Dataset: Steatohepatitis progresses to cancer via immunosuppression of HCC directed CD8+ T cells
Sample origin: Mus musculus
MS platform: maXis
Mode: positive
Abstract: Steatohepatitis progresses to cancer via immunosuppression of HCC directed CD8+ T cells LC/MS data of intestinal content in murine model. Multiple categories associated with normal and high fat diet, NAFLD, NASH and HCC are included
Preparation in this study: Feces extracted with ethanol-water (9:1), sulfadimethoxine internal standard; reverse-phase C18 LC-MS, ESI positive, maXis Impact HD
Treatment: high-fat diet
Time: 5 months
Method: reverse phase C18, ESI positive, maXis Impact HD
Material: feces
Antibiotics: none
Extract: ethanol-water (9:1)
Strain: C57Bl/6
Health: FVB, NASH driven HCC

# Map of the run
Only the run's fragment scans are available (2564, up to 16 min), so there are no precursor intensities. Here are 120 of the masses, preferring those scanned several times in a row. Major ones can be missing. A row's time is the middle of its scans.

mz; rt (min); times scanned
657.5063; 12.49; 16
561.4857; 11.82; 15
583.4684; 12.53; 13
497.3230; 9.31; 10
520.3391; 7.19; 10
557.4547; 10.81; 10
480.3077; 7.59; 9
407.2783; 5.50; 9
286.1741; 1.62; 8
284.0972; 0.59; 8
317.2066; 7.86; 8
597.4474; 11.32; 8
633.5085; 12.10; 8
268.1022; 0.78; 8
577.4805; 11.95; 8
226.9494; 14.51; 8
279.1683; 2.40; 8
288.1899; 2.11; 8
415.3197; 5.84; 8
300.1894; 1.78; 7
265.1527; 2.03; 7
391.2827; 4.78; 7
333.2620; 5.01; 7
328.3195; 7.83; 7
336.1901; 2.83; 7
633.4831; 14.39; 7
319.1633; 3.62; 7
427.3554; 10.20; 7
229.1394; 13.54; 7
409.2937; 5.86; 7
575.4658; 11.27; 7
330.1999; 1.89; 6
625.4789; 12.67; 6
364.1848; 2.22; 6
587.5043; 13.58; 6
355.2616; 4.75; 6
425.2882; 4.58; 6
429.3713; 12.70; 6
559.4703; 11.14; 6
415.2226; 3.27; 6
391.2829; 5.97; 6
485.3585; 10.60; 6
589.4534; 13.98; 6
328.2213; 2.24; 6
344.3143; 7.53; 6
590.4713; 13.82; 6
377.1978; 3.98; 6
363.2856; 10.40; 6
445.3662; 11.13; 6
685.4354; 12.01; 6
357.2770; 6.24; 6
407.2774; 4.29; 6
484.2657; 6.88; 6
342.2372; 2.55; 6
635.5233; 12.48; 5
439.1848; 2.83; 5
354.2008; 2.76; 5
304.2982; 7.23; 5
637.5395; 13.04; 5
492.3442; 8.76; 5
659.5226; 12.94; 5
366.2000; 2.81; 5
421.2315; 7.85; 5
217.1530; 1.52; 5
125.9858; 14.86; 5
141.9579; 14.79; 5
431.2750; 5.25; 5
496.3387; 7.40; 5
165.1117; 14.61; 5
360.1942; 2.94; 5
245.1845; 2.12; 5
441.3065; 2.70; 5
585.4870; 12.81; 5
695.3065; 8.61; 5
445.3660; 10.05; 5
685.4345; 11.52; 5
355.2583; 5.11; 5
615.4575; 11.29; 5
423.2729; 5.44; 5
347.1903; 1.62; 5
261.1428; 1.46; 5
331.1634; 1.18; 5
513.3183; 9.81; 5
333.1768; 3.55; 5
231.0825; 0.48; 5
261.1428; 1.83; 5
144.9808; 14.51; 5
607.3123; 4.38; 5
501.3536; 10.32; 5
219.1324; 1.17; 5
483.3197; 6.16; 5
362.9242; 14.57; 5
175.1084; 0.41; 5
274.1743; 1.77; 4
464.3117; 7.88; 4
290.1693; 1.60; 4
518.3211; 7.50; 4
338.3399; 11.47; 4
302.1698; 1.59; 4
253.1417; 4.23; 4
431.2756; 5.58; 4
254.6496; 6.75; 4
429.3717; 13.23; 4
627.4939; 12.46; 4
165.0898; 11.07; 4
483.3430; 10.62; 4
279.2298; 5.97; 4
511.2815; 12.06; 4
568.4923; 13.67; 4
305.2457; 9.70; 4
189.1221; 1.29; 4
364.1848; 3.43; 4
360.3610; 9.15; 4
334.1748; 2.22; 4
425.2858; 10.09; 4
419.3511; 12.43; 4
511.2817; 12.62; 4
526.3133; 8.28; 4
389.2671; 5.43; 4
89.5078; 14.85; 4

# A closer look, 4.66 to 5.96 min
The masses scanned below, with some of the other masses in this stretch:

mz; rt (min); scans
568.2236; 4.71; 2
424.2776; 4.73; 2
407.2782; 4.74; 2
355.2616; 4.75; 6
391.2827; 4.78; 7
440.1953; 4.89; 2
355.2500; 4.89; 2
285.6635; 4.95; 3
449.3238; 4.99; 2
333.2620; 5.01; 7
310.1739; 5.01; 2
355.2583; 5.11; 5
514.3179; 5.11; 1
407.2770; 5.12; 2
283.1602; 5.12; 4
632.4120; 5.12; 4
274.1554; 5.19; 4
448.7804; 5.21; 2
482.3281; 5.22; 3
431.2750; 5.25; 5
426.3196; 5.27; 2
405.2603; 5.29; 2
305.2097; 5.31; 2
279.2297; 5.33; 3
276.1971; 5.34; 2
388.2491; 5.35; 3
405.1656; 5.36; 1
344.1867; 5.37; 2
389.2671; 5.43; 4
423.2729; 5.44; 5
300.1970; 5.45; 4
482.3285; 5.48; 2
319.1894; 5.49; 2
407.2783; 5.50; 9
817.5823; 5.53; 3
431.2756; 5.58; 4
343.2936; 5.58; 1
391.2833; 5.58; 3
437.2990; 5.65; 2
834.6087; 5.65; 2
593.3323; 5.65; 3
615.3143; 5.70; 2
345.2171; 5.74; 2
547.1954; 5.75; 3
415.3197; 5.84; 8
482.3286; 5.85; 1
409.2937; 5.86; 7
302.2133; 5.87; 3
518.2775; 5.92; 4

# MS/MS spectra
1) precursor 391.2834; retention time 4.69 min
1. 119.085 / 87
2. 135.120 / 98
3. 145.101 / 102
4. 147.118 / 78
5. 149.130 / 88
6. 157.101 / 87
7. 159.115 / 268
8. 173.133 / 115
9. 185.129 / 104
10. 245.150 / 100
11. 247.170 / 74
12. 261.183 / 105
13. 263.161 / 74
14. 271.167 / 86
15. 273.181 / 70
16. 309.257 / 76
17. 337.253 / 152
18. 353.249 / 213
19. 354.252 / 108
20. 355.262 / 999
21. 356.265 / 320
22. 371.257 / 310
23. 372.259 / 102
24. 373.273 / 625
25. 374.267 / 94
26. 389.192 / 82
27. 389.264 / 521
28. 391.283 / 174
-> The ion is C24H39O4+. (p = 1.00). Likely class: Steroids and steroid derivatives.
Peak formulas, by exact mass: 119.085: C9H11+; 145.101: C11H13+; 157.101: C12H13+; 159.115: C12H15+; 173.133: C13H17+; 245.150: C16H21O2+ loss of C8H18O2; 247.170: C16H23O2+ loss of C8H16O2; 261.183: C17H25O2+ loss of C7H14O2; 263.161: C16H23O3+ loss of C8H16O; 273.181: C18H25O2+ loss of C6H14O2; 309.257: C23H33+; 337.253: C24H33O+ loss of 3 H2O; 355.262: C24H35O2+ loss of 2 H2O; 373.273: C24H37O3+ loss of H2O; 391.283: precursor

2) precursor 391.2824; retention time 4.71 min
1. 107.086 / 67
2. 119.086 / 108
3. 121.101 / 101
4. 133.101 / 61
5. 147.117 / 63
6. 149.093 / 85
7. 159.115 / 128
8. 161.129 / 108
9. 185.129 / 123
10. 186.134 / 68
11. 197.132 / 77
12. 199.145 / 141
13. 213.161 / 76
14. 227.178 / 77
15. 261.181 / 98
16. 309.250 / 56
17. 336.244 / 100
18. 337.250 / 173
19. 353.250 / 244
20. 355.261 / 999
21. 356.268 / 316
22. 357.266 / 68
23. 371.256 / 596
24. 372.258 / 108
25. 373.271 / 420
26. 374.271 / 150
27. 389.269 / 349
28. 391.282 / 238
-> The ion is C24H39O4+. (p = 1.00). Likely class: Steroids and steroid derivatives.
Peak formulas, by exact mass: 107.086: C8H11+; 119.086: C9H11+; 121.101: C9H13+; 133.101: C10H13+; 147.117: C11H15+; 159.115: C12H15+; 197.132: C15H17+; 213.161: C16H21+ loss of C8H18O4; 227.178: C17H23+ loss of C7H16O4; 337.250: C24H33O+ loss of 3 H2O; 355.261: C24H35O2+ loss of 2 H2O; 373.271: C24H37O3+ loss of H2O; 391.282: precursor

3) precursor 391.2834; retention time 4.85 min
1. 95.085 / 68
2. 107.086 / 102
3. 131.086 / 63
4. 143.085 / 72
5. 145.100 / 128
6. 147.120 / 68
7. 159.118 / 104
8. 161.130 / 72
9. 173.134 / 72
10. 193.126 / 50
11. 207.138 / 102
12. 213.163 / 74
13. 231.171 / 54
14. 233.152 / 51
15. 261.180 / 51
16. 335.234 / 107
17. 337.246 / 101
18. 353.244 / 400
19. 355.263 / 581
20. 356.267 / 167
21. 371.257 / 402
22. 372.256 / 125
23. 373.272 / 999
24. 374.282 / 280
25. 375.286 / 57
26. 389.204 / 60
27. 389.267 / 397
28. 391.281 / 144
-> The ion is C24H39O4+. (p = 1.00). Likely class: Steroids and steroid derivatives.
Peak formulas, by exact mass: 95.085: C7H11+; 107.086: C8H11+; 131.086: C10H11+; 143.085: C11H11+; 145.100: C11H13+; 161.130: C12H17+; 207.138: C13H19O2+ loss of C11H20O2; 213.163: C16H21+ loss of C8H18O4; 231.171: C16H23O+ loss of C8H16O3; 233.152: C15H21O2+ loss of C9H18O2; 355.263: C24H35O2+ loss of 2 H2O; 373.272: C24H37O3+ loss of H2O; 391.281: precursor

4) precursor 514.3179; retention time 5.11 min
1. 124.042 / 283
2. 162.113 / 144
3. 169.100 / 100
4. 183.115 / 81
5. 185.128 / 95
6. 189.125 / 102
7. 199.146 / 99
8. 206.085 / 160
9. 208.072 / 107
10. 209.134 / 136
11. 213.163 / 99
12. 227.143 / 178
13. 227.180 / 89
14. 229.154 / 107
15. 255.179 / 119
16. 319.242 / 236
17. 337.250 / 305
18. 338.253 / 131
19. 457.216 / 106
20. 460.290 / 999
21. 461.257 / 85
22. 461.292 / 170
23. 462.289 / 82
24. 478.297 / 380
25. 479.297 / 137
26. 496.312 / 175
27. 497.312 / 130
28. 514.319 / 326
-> Tentative composition C27H48NO6S+. (p = 0.89). Likely class: Steroids and steroid derivatives.
Peak formulas, by exact mass: 124.042: C3H10NO2S+; 162.113: C7H16NO3+; 169.100: C13H13+; 183.115: C14H15+; 189.125: C13H17O+; 199.146: C15H19+; 209.134: C13H21S+; 213.163: C16H21+; 227.143: C16H19O+; 227.180: C14H27S+; 337.250: C24H33O+; 462.289: C23H44NO6S+ loss of C4H4; 478.297: C27H44NO4S+ loss of 2 H2O; 514.319: precursor

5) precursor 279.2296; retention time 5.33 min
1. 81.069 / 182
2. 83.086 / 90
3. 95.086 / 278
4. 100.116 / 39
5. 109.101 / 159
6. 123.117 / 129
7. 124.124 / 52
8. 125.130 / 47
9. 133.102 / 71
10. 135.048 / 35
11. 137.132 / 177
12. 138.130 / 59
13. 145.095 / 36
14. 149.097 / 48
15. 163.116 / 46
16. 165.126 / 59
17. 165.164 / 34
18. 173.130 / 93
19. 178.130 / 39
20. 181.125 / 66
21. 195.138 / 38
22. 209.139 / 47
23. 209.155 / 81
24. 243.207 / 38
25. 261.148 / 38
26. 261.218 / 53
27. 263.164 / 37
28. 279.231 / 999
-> The ion is C18H31O2+. (p = 0.98).
Peak formulas, by exact mass: 81.069: C6H9+ loss of C12H22O2; 83.086: C6H11+ loss of C12H20O2; 95.086: C7H11+ loss of C11H20O2; 109.101: C8H13+ loss of C10H18O2; 123.117: C9H15+ loss of C9H16O2; 133.102: C10H13+ loss of C8H18O2; 137.132: C10H17+ loss of C8H14O2; 165.126: C11H17O+ loss of C7H14O; 165.164: C12H21+ loss of C6H10O2; 195.138: C12H19O2+ loss of C6H12; 261.218: C18H29O+ loss of H2O; 279.231: precursor

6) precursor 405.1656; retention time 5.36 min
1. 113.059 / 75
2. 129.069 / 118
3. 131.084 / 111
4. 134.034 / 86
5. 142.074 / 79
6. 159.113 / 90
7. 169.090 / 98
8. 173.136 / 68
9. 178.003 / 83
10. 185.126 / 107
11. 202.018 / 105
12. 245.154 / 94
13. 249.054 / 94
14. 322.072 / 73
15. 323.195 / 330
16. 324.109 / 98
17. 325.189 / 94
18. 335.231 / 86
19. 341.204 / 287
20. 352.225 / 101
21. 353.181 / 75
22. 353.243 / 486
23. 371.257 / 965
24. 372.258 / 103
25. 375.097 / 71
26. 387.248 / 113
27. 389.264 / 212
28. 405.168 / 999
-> Fragments with one fitting formula: 129.069 C10H9+.

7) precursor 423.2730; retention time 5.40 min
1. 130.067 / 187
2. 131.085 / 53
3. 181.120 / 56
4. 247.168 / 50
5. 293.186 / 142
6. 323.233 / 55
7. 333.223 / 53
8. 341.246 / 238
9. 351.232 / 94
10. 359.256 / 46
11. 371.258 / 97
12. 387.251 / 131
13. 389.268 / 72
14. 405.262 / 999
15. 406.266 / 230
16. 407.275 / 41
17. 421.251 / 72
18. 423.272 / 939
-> The ion is C24H39O6+. (p = 0.98).
Peak formulas, by exact mass: 131.085: C10H11+; 247.168: C16H23O2+ loss of C8H16O4; 293.186: C21H25O+; 323.233: C23H31O+; 333.223: C17H33O6+ loss of C7H6; 341.246: C23H33O2+; 351.232: C24H31O2+; 359.256: C23H35O3+ loss of CH2O2 + H2O; 387.251: C24H35O4+ loss of 2 H2O; 405.262: C24H37O5+ loss of H2O; 423.272: precursor

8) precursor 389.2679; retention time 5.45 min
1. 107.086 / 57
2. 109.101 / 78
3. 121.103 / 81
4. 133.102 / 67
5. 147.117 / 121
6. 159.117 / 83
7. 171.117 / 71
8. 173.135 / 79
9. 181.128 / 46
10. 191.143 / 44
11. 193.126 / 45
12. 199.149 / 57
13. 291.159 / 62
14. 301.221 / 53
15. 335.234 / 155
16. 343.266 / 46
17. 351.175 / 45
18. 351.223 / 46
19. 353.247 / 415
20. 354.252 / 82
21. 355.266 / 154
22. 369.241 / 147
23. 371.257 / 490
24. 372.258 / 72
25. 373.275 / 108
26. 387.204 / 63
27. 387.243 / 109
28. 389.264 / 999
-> The ion is C24H37O4+. (p = 1.00). Likely class: Steroids and steroid derivatives.
Peak formulas, by exact mass: 107.086: C8H11+; 109.101: C8H13+; 147.117: C11H15+; 159.117: C12H15+; 171.117: C13H15+; 191.143: C13H19O+ loss of C11H18O3; 291.159: C17H23O4+ loss of C7H14; 335.234: C24H31O+ loss of 3 H2O; 353.247: C24H33O2+ loss of 2 H2O; 371.257: C24H35O3+ loss of H2O; 389.264: precursor

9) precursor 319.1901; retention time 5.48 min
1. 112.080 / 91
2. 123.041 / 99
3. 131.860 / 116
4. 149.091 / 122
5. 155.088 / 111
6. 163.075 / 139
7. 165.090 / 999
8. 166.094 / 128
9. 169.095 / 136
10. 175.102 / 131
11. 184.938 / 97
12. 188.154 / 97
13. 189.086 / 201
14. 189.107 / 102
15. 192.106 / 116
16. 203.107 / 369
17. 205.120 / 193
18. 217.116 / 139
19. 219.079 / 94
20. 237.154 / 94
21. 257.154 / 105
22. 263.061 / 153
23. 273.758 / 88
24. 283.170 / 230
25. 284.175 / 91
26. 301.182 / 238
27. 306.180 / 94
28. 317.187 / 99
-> The ion is C19H27O4+. (p = 0.97).
Peak formulas, by exact mass: 163.075: C10H11O2+ loss of C9H16O2; 165.090: C10H13O2+ loss of C9H14O2; 203.107: C13H15O2+ loss of C6H12O2; 205.120: C13H17O2+ loss of C6H10O2; 257.154: C17H21O2+ loss of C2H6O2; 283.170: C19H23O2+ loss of 2 H2O

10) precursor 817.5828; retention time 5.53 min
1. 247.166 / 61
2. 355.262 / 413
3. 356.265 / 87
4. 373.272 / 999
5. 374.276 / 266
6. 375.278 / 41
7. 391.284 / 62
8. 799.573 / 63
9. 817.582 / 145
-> The ion is C48H81O10+. (p = 1.00). Likely class: Steroids and steroid derivatives.
Peak formulas, by exact mass: 247.166: C16H23O2+; 355.262: C24H35O2+; 373.272: C24H37O3+; 391.284: C24H39O4+; 799.573: C48H79O9+ loss of H2O; 817.582: precursor

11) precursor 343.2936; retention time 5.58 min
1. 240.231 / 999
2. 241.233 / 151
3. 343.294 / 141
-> The ion is C19H39N2O3+. (p = 1.00). Likely class: Carboxylic acids and derivatives.
Peak formulas, by exact mass: 240.231: C15H30NO+ loss of C4H9NO2; 343.294: precursor

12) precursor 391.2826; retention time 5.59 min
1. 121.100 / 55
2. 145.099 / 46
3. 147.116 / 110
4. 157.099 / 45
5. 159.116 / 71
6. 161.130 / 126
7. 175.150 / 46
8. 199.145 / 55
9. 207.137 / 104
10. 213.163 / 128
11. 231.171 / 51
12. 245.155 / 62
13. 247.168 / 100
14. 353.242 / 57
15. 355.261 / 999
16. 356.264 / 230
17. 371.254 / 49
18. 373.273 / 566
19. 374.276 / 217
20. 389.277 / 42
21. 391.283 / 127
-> The ion is C24H39O4+. (p = 1.00). Likely class: Steroids and steroid derivatives. May be an in-source fragment.
Peak formulas, by exact mass: 121.100: C9H13+; 145.099: C11H13+; 147.116: C11H15+; 159.116: C12H15+; 161.130: C12H17+; 207.137: C13H19O2+ loss of C11H20O2; 213.163: C16H21+ loss of C8H18O4; 247.168: C16H23O2+ loss of C8H16O2; 355.261: C24H35O2+ loss of 2 H2O; 373.273: C24H37O3+ loss of H2O

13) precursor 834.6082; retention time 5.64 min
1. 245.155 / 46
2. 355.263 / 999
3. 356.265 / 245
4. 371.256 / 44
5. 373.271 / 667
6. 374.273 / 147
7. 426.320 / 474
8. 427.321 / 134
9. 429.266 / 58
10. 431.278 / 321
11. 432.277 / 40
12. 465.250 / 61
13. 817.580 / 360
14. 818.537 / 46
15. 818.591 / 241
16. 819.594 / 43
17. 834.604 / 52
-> The ion is C48H84NO10+. (p = 0.97). Likely class: Steroids and steroid derivatives.
Peak formulas, by exact mass: 355.263: C24H35O2+; 371.256: C24H35O3+; 373.271: C24H37O3+; 426.320: C24H44NO5+; 429.266: C19H41O10+; 431.278: C26H39O5+; 465.250: C25H37O8+; 817.580: C48H81O10+ loss of NH3; 834.604: precursor

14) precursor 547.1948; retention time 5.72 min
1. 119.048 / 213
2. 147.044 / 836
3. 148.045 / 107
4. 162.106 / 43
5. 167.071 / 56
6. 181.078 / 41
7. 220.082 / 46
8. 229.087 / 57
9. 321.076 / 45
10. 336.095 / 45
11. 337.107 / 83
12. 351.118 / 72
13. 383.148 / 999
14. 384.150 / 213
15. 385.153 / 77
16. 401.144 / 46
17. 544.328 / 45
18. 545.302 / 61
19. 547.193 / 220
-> The ion is C31H31O9+. (p = 0.96).
Peak formulas, by exact mass: 119.048: C8H7O+; 147.044: C9H7O2+; 321.076: C19H13O5+; 337.107: C20H17O5+; 383.148: C22H23O6+ loss of C9H8O3; 547.193: precursor

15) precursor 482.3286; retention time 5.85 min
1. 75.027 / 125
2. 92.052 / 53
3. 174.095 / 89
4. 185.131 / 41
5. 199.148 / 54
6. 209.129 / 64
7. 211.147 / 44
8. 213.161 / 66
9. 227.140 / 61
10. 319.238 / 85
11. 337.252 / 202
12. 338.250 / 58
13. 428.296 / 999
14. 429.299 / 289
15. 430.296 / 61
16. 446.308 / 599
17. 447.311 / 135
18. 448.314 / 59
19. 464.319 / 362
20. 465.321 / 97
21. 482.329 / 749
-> [M+H]+ of C27H47NO4S; a weak lead is CSCCNC(=O)CCC(C)C1CCC2C3C(O)CC4CC(O)CCC4(C)C3CC(O)C12C or something close to it. (p = 0.52). Likely class: Steroids and steroid derivatives.
Peak formulas, by exact mass: 92.052: C3H10NS+; 174.095: C8H16NOS+; 185.131: C14H17+; 199.148: C15H19+; 211.147: C16H19+; 213.161: C16H21+; 227.140: C16H19O+; 319.238: C24H31+; 338.250: C20H36NOS+ loss of C7H12O3; 428.296: C27H42NOS+ loss of 3 H2O; 430.296: C23H44NO4S+ loss of C4H4; 446.308: C27H44NO2S+ loss of 2 H2O; 464.319: C27H46NO3S+ loss of H2O; 482.329: precursor
Structure candidates for C27H47NO4S [M+H]+, most likely first: CSCCNC(=O)CCC(C)C1CCC2C3C(O)CC4CC(O)CCC4(C)C3CC(O)C12C (41%); CSCCNC(=O)CCC(C)C1CCC2C3C(O)C(O)C4CC(O)CCC4(C)C3CCC12C (12%); not listed (47%)

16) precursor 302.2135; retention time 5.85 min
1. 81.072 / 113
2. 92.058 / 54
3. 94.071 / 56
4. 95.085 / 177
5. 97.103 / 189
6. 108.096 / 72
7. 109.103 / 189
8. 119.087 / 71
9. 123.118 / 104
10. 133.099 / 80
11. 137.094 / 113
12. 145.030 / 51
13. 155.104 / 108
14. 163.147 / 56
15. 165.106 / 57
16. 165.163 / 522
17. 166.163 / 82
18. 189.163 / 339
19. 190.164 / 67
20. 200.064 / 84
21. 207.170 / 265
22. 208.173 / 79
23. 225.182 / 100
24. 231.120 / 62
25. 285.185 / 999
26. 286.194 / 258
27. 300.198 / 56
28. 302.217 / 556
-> Losses from the precursor: NH3 to 285.185. Fragments with one fitting formula: 165.163 C12H21+, 163.147 C12H19+, 123.118 C9H15+, 95.085 C7H11+. Formula candidates: C16H32NO2S+ 0.39.

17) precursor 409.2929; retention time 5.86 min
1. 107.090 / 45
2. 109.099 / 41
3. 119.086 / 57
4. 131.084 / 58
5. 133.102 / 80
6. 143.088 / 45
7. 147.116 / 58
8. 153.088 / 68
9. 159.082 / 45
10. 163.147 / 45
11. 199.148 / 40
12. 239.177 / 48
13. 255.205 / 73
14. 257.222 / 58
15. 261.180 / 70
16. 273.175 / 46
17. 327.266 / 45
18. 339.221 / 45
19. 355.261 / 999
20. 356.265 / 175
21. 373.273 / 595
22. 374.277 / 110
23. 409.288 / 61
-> Ion C24H41O5+, likely [M+H]+ of C24H40O5; structure open. (p = 0.90). Likely class: Steroids and steroid derivatives.
Peak formulas, by exact mass: 109.099: C8H13+; 119.086: C9H11+; 131.084: C10H11+; 133.102: C10H13+; 147.116: C11H15+; 163.147: C12H19+; 199.148: C15H19+; 327.266: C23H35O+; 355.261: C24H35O2+ loss of 3 H2O; 373.273: C24H37O3+ loss of 2 H2O; 409.288: precursor

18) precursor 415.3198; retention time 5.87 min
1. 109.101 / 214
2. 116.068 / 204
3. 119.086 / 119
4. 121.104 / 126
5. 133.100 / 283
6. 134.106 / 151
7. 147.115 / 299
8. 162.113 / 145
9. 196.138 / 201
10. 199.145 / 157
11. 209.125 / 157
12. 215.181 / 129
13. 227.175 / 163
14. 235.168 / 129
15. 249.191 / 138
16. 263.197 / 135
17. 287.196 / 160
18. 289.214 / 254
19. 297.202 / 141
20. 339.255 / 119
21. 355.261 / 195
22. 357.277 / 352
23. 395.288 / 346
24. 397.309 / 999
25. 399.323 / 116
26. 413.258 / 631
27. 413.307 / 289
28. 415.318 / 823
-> The ion is C27H43O3+.

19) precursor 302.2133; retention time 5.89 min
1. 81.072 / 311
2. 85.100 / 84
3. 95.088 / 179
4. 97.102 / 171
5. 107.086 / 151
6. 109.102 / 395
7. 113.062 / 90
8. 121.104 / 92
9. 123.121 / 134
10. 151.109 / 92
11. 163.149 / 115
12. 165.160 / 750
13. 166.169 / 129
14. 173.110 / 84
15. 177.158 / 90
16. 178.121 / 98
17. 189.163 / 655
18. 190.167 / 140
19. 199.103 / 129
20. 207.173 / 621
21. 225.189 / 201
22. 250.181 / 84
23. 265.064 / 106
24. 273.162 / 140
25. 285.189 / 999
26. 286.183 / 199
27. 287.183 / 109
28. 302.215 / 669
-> Tentative composition C16H32NO2S+. A better scan would help confirm this.

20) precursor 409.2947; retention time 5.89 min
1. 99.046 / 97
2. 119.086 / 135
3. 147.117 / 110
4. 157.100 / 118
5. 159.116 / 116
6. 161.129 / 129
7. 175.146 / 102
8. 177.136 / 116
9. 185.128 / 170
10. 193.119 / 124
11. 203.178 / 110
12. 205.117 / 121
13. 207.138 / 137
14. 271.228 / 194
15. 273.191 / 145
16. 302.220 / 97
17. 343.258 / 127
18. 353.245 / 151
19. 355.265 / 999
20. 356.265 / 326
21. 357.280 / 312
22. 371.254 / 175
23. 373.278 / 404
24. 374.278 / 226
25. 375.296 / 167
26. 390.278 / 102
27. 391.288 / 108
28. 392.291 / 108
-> Tentative composition C24H41O5+. A better scan would help confirm this.

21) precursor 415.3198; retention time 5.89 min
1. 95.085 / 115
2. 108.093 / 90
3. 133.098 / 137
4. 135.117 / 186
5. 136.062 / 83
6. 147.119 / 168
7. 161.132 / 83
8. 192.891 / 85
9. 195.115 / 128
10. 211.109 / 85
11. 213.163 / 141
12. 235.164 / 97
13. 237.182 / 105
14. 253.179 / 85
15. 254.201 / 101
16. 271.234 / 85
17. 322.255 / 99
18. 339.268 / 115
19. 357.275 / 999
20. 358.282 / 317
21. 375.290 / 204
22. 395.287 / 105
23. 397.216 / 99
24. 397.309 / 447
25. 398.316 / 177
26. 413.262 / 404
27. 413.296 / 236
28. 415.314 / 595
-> Losses from the precursor: H2O to 397.309. Fragments with one fitting formula: 161.132 C12H17+, 135.117 C10H15+, 95.085 C7H11+.

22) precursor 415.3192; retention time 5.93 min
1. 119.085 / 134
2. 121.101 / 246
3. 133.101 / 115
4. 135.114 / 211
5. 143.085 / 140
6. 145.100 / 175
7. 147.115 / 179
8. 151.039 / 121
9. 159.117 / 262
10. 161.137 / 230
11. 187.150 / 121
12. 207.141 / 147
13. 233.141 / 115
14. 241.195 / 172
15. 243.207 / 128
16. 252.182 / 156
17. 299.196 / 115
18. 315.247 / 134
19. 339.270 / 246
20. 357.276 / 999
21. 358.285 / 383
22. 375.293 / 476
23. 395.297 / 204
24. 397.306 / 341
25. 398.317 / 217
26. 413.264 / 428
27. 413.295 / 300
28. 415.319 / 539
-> The ion is C27H43O3+.

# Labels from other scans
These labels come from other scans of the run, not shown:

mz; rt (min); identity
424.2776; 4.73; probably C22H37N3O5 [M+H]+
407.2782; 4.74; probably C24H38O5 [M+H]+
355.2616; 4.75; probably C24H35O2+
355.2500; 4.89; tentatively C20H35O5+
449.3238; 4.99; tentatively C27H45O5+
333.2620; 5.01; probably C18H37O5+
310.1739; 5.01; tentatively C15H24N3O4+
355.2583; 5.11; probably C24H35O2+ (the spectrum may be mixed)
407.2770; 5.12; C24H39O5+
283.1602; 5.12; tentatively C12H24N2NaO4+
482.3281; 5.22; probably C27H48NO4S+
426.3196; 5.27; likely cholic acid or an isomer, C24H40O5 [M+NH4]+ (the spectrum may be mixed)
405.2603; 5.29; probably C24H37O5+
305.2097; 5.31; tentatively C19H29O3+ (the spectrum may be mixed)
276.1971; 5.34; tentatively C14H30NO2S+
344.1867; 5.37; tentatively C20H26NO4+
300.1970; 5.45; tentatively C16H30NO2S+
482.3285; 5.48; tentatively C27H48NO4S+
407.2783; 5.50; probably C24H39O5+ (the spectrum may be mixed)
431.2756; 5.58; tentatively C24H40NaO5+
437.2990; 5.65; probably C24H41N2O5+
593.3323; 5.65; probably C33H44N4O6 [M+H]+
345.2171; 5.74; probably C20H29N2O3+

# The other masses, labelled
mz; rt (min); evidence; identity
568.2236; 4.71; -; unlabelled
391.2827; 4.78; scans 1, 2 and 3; C24H39O4+
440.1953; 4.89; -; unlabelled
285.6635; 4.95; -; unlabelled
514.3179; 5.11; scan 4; tentatively C27H48NO6S+
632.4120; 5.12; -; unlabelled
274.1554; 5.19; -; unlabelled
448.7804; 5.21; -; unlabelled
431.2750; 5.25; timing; probably [M+Na]+ of the molecule that gives 426.3196 (likely cholic acid or an isomer)
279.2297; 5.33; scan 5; C18H31O2+
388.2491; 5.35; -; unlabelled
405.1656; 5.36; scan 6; unlabelled
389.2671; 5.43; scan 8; C24H37O4+
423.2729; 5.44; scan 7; C24H39O6+
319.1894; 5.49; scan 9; C19H27O4+
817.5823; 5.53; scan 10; C48H81O10+
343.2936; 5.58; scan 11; C19H39N2O3+
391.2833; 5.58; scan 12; C24H39O4+
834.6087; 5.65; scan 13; C48H84NO10+
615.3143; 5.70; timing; probably [M+Na]+ of the molecule that gives 593.3323 (C33H44N4O6)
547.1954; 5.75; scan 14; C31H31O9+
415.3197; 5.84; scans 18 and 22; probably C27H43O3+
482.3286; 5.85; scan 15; tentatively CSCCNC(=O)CCC(C)C1CCC2C3C(O)CC4CC(O)CCC4(C)C3CC(O)C12C or an isomer, C27H47NO4S [M+H]+
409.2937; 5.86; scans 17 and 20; probably C24H40O5 [M+H]+
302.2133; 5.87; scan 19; tentatively C16H32NO2S+
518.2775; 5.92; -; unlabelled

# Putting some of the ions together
- At 5.27 min, 2 masses probably come from one molecule, likely cholic acid or an isomer (C24H40O5): 426.3196 [M+NH4]+ and 431.2750 [M+Na]+.
- At 5.65 min, 2 masses probably come from one molecule, C33H44N4O6: 593.3323 [M+H]+ and 615.3143 [M+Na]+.